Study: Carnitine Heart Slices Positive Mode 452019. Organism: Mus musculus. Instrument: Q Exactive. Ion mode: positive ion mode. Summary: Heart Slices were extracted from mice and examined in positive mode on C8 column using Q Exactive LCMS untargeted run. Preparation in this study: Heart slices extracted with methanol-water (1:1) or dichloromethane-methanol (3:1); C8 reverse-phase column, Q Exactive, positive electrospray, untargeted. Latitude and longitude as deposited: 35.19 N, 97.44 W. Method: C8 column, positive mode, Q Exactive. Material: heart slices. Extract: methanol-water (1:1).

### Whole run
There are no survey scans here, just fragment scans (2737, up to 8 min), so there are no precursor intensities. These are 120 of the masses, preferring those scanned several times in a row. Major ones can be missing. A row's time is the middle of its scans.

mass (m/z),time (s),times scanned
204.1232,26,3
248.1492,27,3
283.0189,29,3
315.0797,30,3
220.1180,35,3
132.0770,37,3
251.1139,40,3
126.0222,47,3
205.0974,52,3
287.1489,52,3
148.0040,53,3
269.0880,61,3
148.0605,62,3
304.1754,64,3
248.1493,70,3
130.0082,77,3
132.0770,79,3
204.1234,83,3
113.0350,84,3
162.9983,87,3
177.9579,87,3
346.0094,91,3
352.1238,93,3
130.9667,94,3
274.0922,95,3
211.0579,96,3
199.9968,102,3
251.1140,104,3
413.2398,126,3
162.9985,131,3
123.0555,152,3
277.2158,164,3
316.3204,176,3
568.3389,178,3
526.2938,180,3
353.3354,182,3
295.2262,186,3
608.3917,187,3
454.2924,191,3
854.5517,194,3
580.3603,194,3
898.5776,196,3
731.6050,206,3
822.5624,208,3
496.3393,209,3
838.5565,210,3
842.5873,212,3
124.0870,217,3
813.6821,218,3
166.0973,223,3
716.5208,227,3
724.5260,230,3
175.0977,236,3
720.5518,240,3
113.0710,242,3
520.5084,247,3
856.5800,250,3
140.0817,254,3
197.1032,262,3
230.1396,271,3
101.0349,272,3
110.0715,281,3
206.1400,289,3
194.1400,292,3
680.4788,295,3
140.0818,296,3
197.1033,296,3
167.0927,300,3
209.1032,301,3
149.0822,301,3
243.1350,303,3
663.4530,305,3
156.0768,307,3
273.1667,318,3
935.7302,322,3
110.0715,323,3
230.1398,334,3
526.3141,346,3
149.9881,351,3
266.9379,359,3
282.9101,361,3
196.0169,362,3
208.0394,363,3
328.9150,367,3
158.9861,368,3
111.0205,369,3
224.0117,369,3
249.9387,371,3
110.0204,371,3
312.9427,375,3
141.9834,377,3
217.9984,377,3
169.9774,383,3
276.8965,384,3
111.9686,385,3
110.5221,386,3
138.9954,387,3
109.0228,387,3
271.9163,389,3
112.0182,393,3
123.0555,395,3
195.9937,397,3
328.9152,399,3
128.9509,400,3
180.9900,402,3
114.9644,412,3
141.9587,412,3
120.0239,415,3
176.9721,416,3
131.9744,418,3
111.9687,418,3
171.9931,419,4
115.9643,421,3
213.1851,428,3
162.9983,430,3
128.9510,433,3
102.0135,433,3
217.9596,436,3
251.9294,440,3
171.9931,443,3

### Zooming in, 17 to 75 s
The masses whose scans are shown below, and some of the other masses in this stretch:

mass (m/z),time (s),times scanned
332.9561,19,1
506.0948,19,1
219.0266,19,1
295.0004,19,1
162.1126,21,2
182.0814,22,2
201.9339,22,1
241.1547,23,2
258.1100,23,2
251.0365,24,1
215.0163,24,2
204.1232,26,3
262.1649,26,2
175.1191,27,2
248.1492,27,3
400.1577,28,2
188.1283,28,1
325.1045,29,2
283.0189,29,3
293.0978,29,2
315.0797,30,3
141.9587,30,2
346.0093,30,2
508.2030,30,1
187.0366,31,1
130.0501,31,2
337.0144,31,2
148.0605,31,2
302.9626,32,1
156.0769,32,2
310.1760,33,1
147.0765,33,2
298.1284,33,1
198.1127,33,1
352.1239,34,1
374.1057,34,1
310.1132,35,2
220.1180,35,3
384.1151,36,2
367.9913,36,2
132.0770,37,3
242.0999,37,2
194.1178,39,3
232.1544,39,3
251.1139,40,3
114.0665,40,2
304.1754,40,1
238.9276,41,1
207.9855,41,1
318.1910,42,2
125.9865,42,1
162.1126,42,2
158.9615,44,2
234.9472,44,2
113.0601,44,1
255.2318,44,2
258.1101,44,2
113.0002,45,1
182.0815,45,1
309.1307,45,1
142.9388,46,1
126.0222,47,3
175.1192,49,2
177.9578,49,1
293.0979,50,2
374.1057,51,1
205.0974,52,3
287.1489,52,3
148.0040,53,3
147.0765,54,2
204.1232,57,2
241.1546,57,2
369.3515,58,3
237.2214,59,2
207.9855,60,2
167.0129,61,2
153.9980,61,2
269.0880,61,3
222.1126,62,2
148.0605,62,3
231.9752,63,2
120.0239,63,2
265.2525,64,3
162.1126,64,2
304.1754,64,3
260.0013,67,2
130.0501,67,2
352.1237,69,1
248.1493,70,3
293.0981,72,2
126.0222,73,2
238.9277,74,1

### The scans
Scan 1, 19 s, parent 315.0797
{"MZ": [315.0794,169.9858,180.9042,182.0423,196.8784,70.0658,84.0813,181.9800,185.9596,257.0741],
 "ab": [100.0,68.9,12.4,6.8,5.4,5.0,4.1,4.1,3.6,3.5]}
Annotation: [M+Na]+ of C10H16N2O8; best candidate, uncertain: EDTA, O=C(O)CN(CCN(CC(=O)O)CC(=O)O)CC(=O)O.
Structure candidates for C10H16N2O8 [M+Na]+, most likely first:
EDTA, O=C(O)CN(CCN(CC(=O)O)CC(=O)O)CC(=O)O: 70%
O=CC(O)N(CCN(CC(=O)O)CC(=O)O)CC(=O)O: 3%
none of these: 27%
Peaks:
70.0658 = C4H8N+
84.0813 = C5H10N+
182.0423 = C6H9NNaO4+
257.0741 = C8H14N2NaO6+ (loss of C2H2O2)
315.0794 = precursor

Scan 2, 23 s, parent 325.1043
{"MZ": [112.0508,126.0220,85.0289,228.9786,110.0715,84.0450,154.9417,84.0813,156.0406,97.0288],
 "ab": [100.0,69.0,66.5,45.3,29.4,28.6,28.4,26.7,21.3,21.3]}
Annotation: Low-mass fragments fit 112.0508 C4H6N3O+, 110.0715 C5H8N3+, 97.0288 C5H5O2+, 85.0289 C4H5O2+, 84.0813 C5H10N+, 84.0450 C4H6NO+. Possible markers: 110.0715 (histidine immonium), 84.0813 (lysine or pipecolate immonium), 84.0450 (glutamate or glutamine fragment). No formula scored well. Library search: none.

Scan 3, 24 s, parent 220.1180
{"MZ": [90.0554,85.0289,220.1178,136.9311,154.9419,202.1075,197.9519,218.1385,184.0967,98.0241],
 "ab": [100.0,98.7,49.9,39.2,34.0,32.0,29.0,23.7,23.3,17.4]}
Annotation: Likely pantothenic acid, CC(C)(CO)C(O)C(=O)NCCC(=O)O (C9H17NO5, [M+H]+). Likely class: Organooxygen compounds.
Structure candidates for C9H17NO5 [M+H]+, most likely first:
pantothenic acid, CC(C)(CO)C(O)C(=O)NCCC(=O)O: 85%
none of these: 15%
Peaks:
85.0289 = C4H5O2+
90.0554 = C3H8NO2+
98.0241 = C4H4NO2+
184.0967 = C9H14NO3+ (loss of 2 H2O)
202.1075 = C9H16NO4+ (loss of H2O)
220.1178 = precursor

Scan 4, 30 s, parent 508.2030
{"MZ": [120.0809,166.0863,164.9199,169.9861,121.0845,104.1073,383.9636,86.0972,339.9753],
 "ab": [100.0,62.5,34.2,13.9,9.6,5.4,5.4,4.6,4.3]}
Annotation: Low-mass fragments fit 120.0809 C8H10N+, 104.1073 C5H14NO+. Possible markers: 120.0809 (phenylalanine immonium). No formula scored well. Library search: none.

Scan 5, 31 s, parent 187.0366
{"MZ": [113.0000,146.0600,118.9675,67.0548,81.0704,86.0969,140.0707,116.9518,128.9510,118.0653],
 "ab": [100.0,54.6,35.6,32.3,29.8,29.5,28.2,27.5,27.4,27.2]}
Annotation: Low-mass fragments fit 67.0548 C5H7+. No formula scored well. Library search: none.

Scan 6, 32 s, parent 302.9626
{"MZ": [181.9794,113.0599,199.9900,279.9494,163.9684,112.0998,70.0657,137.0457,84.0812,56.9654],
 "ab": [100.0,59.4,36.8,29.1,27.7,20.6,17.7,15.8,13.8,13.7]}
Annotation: Low-mass fragments fit 84.0812 C5H10N+, 70.0657 C4H8N+. Possible markers: 70.0657 (proline immonium). No formula scored well. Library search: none.

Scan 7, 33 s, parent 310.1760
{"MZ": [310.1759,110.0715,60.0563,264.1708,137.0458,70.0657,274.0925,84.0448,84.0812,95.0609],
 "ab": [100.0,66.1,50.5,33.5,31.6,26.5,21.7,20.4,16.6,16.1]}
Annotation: Tentative composition C15H24N3O4+.
Peaks:
70.0657 = C4H8N+
84.0448 = C4H6NO+
84.0812 = C5H10N+
95.0609 = C5H7N2+
110.0715 = C5H8N3+
264.1708 = C14H22N3O2+ (loss of CH2O2)
310.1759 = precursor

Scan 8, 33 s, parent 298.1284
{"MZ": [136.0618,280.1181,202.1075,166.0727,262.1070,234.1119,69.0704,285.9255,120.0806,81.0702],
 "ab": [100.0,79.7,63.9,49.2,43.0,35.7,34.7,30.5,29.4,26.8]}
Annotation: C14H20NO6+; most likely C14H19NO6 as [M+H]+. No structure assigned. This scan alone may not settle the call.
Structure candidates for C14H19NO6 [M+H]+, most likely first:
O=C(O)C(Cc1ccccc1)NCC(=O)C(O)C(O)CO: 16%
O=C(O)C(Cc1ccccc1)NCC1(O)OCC(O)C1O: 12%
none of these: 72%
Peaks:
69.0704 = C5H9+
81.0702 = C6H9+
120.0806 = C8H10N+
136.0618 = C4H10NO4+
202.1075 = C9H16NO4+ (loss of C5H4O2)
262.1070 = C14H16NO4+ (loss of 2 H2O)
280.1181 = C14H18NO5+ (loss of H2O)

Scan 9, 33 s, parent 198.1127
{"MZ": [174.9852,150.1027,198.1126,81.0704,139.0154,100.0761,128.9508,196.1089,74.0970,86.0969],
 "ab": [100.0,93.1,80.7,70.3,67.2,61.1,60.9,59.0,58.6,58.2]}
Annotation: Tentative composition C10H16NO3+.
Peaks:
74.0970 = C4H12N+
81.0704 = C6H9+
86.0969 = C5H12N+
100.0761 = C5H10NO+ (loss of C5H6O2)
198.1126 = precursor

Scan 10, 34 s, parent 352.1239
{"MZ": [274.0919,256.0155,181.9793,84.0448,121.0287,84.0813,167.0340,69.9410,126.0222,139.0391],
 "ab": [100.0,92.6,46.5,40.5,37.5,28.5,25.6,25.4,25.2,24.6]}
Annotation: Tentative composition C13H22NO10+.
Structure candidates for C13H21NO10 [M+H]+, most likely first:
N-Acetyl-9-O-acetylneuraminic acid, CC(=O)NC1C(O)CC(O)(C(=O)O)OC1C(O)C(O)COC(C)=O: 29%
CC(=O)NC1C(OC(C)=O)CC(O)(C(=O)O)OC1C(O)C(O)CO: 8%
7-O-Acetyl-N-acetylneuraminic acid, CC(=O)NC1C(O)CC(O)(C(=O)O)OC1C(OC(C)=O)C(O)CO: 6%
CC(=O)NC1C(O)CC(O)(C(=O)O)OC1C(O)C(CO)OC(C)=O: 4%
CC(=O)NC1C(O)CC(OC(C)=O)(C(=O)O)OC1C(O)C(O)CO: 4%
none of these: 49%
Peaks:
84.0448 = C4H6NO+
84.0813 = C5H10N+
121.0287 = C7H5O2+
139.0391 = C7H7O3+
167.0340 = C8H7O4+
274.0919 = C11H16NO7+ (loss of C2H6O3)

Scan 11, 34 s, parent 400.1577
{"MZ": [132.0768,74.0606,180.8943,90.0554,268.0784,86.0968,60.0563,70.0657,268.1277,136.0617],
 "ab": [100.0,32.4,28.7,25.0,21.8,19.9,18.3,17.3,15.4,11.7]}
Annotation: Low-mass fragments fit 90.0554 C3H8NO2+, 86.0968 C5H12N+, 74.0606 C3H8NO+, 70.0657 C4H8N+. Possible markers: 70.0657 (proline immonium). No formula scored well. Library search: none.

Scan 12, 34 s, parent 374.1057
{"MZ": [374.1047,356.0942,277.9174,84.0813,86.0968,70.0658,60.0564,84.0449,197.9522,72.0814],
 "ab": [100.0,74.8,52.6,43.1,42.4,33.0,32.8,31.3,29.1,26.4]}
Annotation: Ion formula C13H21NNaO10+; adduct and structure open. This scan alone may not settle the call.
Peaks:
70.0658 = C4H8N+
72.0814 = C4H10N+
84.0449 = C4H6NO+
84.0813 = C5H10N+
86.0968 = C5H12N+
374.1047 = precursor

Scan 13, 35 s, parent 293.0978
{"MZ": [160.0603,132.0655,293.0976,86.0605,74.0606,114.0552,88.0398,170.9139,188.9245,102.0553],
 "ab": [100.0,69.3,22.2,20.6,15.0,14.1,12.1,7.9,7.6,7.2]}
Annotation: This mass peaks at the same time as that of scan 1, and together they fit one molecule, C10H16N2O8, as [M+Na]+ there and [M+H]+ here. [M+H]+, C10H16N2O8, O=C(O)CN(CCN(CC(=O)O)CC(=O)O)CC(=O)O, EDTA [level 2] Stereochemistry is not determined. Belongs to Organic acids and derivatives > Carboxylic acids and derivatives.
Peaks:
74.0606 = C3H8NO+
86.0605 = C4H8NO+
88.0398 = C3H6NO2+
102.0553 = C4H8NO2+
114.0552 = C5H8NO2+
132.0655 = C5H10NO3+
160.0603 = C6H10NO4+
293.0976 = precursor

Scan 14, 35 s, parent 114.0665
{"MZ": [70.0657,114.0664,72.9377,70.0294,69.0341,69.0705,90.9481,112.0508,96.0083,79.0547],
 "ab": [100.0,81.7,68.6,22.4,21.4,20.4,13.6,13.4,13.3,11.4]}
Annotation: Tentative composition C4H8N3O+. This scan alone may not settle the call.

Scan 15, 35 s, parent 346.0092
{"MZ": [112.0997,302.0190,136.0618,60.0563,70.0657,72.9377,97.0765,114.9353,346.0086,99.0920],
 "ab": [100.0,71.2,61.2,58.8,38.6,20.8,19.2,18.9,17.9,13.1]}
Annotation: Low-mass fragments fit 99.0920 C5H11N2+, 97.0765 C5H9N2+, 70.0657 C4H8N+. Possible markers: 70.0657 (proline immonium). No formula scored well. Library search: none.

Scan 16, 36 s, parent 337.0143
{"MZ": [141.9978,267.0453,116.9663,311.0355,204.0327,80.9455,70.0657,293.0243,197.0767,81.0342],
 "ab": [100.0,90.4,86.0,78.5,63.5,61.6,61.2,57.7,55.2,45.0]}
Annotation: Low-mass fragments fit 81.0342 C5H5O+, 70.0657 C4H8N+. Possible markers: 70.0657 (proline immonium). No formula scored well. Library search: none.

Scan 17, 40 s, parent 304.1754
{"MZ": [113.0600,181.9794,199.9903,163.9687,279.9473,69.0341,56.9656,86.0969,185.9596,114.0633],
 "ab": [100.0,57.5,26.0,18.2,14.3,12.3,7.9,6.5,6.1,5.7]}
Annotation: [M+NH4]+ of C14H22O6; best candidate, uncertain: C=C(C)C(=O)OCCOCCOCCOC(=O)C(=C)C. Some main peaks are unassigned, so the spectrum may be mixed.

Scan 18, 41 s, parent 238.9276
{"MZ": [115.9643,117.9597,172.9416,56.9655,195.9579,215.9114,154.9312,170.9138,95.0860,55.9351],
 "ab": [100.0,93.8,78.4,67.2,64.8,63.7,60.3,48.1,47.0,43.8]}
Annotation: Likely inorganic or metal-containing ion.

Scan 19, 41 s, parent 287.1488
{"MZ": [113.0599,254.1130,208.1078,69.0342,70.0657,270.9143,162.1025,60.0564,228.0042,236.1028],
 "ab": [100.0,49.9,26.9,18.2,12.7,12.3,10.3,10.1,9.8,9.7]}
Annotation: Low-mass fragments fit 162.1025 C9H12N3+, 113.0599 C6H9O2+, 70.0657 C4H8N+, 69.0342 C4H5O+. No formula scored well. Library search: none.

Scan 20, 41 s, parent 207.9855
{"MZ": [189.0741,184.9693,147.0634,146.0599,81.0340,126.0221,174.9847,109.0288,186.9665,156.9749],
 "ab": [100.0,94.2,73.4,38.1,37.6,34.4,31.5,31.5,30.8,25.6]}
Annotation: Likely inorganic or metal-containing ion. This scan alone may not settle the call.

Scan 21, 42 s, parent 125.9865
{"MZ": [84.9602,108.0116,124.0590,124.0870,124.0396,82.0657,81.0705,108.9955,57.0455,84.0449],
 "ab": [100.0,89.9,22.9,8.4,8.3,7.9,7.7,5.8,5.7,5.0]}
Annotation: No formula scored well. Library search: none.

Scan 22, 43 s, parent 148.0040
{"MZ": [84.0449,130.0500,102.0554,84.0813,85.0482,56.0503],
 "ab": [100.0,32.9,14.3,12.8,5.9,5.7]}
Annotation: Tentative composition C2H7NNaO3S+. The call may need more than this one scan. Some main peaks are unassigned, so the spectrum may be mixed.

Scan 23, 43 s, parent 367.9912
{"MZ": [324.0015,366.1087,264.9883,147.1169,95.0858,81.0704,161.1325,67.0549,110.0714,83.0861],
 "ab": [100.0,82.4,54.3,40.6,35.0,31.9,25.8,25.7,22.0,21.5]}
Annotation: Low-mass fragments fit 161.1325 C12H17+, 147.1169 C11H15+, 110.0714 C5H8N3+, 95.0858 C7H11+, 83.0861 C6H11+, 81.0704 C6H9+, 67.0549 C5H7+. Possible markers: 110.0714 (histidine immonium). No formula scored well. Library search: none.

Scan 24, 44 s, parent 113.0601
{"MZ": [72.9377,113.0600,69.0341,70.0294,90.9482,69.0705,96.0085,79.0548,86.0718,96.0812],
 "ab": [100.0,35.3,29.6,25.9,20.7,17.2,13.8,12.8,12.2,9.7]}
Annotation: Ion formula C6H9O2+; adduct and structure open. Possibly formed in the source.

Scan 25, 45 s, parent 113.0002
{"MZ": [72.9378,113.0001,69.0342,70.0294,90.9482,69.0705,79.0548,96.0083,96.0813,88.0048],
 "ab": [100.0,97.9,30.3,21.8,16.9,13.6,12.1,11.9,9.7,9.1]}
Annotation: No formula scored well. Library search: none.

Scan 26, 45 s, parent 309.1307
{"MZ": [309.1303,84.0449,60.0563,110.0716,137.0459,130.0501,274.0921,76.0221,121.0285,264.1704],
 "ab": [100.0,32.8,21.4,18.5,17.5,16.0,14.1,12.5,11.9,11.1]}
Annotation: Low-mass fragments fit 130.0501 C5H8NO3+, 110.0716 C5H8N3+, 84.0449 C4H6NO+. Possible markers: 110.0716 (histidine immonium), 84.0449 (glutamate or glutamine fragment). Candidate ion formulas, none certain: C12H17N6O4+ 0.30. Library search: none.

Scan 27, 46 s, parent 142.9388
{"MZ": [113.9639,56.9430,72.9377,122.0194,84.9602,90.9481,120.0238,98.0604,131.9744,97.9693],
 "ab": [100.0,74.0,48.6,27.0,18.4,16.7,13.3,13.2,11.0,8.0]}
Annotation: Likely inorganic or metal-containing ion.

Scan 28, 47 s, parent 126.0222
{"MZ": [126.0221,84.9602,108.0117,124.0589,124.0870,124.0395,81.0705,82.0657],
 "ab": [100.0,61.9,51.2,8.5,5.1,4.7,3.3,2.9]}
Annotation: Ion formula C2H8NO3S+; adduct and structure open.

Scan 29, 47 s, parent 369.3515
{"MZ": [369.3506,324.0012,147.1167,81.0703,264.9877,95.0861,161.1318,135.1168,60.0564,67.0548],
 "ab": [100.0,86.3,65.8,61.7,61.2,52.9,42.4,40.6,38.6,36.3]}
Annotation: Low-mass fragments fit 147.1167 C11H15+, 135.1168 C10H15+, 95.0861 C7H11+, 81.0703 C6H9+, 67.0548 C5H7+. No formula scored well. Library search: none.

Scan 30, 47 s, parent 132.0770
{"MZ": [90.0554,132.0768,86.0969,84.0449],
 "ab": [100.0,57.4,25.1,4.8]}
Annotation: Likely Creatine, CN(CC(=O)O)C(=N)N (C4H9N3O2, [M+H]+). Likely class: Carboxylic acids and derivatives.
Structure candidates for C4H9N3O2 [M+H]+, most likely first:
Creatine, CN(CC(=O)O)C(=N)N: 89%
none of these: 11%
Peaks:
90.0554 = C3H8NO2+ (loss of CH2N2)
132.0768 = precursor

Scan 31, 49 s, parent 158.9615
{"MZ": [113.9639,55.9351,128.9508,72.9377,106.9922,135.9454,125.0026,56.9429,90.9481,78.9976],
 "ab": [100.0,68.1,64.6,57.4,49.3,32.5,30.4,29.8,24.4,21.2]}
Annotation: Likely salt cluster ion.

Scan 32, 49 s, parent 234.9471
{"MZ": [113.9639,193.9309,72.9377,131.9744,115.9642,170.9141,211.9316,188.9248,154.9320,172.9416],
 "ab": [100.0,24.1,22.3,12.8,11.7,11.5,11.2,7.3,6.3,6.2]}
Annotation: Likely inorganic or metal-containing ion.

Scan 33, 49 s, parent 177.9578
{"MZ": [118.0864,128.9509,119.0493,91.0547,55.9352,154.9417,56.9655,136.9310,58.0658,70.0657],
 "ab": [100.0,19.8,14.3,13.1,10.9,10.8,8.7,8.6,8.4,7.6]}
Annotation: No formula scored well. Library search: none.

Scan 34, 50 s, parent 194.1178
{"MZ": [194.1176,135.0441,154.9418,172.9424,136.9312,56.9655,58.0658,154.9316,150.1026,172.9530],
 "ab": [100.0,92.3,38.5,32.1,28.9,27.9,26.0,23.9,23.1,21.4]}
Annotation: C11H16NO2+; most likely C11H15NO2 as [M+H]+. No structure assigned.

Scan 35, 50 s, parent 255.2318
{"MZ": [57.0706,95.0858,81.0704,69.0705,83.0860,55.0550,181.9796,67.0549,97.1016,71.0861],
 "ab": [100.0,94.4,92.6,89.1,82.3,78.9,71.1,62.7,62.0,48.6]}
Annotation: Low-mass fragments fit 97.1016 C7H13+, 95.0858 C7H11+, 83.0860 C6H11+, 81.0704 C6H9+, 71.0861 C5H11+, 69.0705 C5H9+, 67.0549 C5H7+, 57.0706 C4H9+, 55.0550 C4H7+. No formula scored well. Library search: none.

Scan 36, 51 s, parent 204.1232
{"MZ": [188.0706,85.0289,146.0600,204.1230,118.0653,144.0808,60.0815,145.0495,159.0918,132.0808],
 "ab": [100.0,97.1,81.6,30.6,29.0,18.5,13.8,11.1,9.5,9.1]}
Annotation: Ion formula C9H18NO4+; adduct and structure open. Some main peaks are unassigned, so the spectrum may be mixed.

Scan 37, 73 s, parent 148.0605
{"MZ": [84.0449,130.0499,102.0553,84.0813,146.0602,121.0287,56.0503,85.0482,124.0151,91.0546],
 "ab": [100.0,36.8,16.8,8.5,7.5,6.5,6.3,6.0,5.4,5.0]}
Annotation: Likely glutamic acid, NC(CCC(=O)O)C(=O)O (C5H9NO4, [M+H]+). Likely class: Carboxylic acids and derivatives.
Structure candidates for C5H9NO4 [M+H]+, most likely first:
glutamic acid, NC(CCC(=O)O)C(=O)O: 90%
none of these: 10%
Peaks:
56.0503 = C3H6N+ (loss of C2H4O4)
84.0449 = C4H6NO+ (loss of CH2O2 + H2O)
102.0553 = C4H8NO2+ (loss of CH2O2)
130.0499 = C5H8NO3+ (loss of H2O)

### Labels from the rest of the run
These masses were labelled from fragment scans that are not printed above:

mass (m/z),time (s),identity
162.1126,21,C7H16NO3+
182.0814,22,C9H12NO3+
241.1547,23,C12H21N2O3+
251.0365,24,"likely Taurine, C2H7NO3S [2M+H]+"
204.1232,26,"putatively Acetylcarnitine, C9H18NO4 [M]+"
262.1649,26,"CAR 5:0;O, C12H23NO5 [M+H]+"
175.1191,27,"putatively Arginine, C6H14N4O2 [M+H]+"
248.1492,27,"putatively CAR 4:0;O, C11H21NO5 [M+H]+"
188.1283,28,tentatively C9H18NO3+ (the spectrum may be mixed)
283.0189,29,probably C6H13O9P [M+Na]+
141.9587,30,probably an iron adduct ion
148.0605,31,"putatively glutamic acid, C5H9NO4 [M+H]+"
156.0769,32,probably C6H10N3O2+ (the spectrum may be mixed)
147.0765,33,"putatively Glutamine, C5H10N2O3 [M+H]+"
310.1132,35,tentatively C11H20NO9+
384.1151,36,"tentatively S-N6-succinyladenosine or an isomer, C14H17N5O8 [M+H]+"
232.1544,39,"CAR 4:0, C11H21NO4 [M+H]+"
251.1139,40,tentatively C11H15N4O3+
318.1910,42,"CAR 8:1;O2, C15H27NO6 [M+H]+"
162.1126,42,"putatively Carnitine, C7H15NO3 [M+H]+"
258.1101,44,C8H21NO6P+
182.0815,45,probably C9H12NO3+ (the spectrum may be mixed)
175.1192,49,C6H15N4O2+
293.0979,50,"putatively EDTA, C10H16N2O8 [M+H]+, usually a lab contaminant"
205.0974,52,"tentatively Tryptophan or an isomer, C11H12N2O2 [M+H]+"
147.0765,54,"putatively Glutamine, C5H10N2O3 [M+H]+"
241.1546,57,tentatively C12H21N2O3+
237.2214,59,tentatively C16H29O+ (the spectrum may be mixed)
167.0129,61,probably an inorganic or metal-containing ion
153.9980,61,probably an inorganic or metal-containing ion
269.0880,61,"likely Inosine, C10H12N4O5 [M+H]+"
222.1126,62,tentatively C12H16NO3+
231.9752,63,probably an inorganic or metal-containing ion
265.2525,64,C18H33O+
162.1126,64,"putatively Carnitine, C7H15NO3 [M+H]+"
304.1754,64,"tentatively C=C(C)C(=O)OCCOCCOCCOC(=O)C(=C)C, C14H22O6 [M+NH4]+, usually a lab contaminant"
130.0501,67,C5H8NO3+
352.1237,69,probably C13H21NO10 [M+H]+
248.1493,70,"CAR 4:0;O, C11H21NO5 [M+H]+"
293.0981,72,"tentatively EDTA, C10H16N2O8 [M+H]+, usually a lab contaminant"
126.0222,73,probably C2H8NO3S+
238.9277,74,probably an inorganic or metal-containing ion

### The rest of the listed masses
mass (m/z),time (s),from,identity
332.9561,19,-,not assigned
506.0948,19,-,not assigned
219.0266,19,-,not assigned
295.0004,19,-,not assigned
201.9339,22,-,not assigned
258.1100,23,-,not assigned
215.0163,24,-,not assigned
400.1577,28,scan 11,not assigned
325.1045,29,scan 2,not assigned
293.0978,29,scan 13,"putatively EDTA, C10H16N2O8 [M+H]+, usually a lab contaminant"
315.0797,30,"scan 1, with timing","probably [M+Na]+ of the molecule that gives 293.0978 (putatively EDTA), usually a lab contaminant"
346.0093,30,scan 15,not assigned
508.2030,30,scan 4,not assigned
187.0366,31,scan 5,not assigned
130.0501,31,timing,probably [M+H-NH3]+ of the molecule that gives 147.0765 (putatively Glutamine)
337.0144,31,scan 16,not assigned
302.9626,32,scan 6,not assigned
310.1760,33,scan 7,tentatively C15H24N3O4+
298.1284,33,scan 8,probably C14H19NO6 [M+H]+
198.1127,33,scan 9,tentatively C10H16NO3+
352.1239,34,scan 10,tentatively C13H22NO10+
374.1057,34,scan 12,probably C13H21NNaO10+
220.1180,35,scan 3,"likely pantothenic acid, C9H17NO5 [M+H]+"
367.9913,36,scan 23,not assigned
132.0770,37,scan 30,"likely Creatine, C4H9N3O2 [M+H]+"
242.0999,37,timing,probably [M+Na]+ of the molecule that gives 220.1180 (likely pantothenic acid)
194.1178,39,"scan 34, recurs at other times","probably C11H15NO2 [M+H]+ (perhaps background, or a peak's tail)"
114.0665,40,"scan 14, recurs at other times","tentatively C4H8N3O+ (perhaps background, or a peak's tail)"
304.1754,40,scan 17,"tentatively C=C(C)C(=O)OCCOCCOCCOC(=O)C(=C)C, C14H22O6 [M+NH4]+ (the spectrum may be mixed), usually a lab contaminant"
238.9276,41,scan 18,probably an inorganic or metal-containing ion
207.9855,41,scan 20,probably an inorganic or metal-containing ion
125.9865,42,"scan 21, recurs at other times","not assigned (perhaps background, or a peak's tail)"
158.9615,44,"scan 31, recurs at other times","probably a salt cluster ion (perhaps background, or a peak's tail)"
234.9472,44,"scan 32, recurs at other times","probably an inorganic or metal-containing ion (perhaps background, or a peak's tail)"
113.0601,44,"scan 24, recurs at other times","probably C6H9O2+ (perhaps background, or a peak's tail)"
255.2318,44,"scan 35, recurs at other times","not assigned (perhaps background, or a peak's tail)"
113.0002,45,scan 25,not assigned
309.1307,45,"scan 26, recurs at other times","not assigned (perhaps background, or a peak's tail)"
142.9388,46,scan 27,probably an inorganic or metal-containing ion
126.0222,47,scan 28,probably C2H8NO3S+
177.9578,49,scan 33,not assigned
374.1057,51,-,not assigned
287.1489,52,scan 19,not assigned
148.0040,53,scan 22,tentatively C2H7NNaO3S+ (the spectrum may be mixed)
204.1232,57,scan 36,probably C9H18NO4+ (the spectrum may be mixed)
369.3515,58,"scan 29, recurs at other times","not assigned (perhaps background, or a peak's tail)"
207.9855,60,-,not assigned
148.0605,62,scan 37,"likely glutamic acid, C5H9NO4 [M+H]+"
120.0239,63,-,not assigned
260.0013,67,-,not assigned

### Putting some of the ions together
- At 29 s, 2 masses probably come from one molecule, putatively EDTA (C10H16N2O8), usually a lab contaminant: 293.0978 [M+H]+ and 315.0797 [M+Na]+.
- At 33 s, 2 masses probably come from one molecule, putatively Glutamine (C5H10N2O3): 147.0765 [M+H]+ and 130.0501 [M+H-NH3]+.
- At 35 s, 2 masses probably come from one molecule, likely pantothenic acid (C9H17NO5): 220.1180 [M+H]+ and 242.0999 [M+Na]+.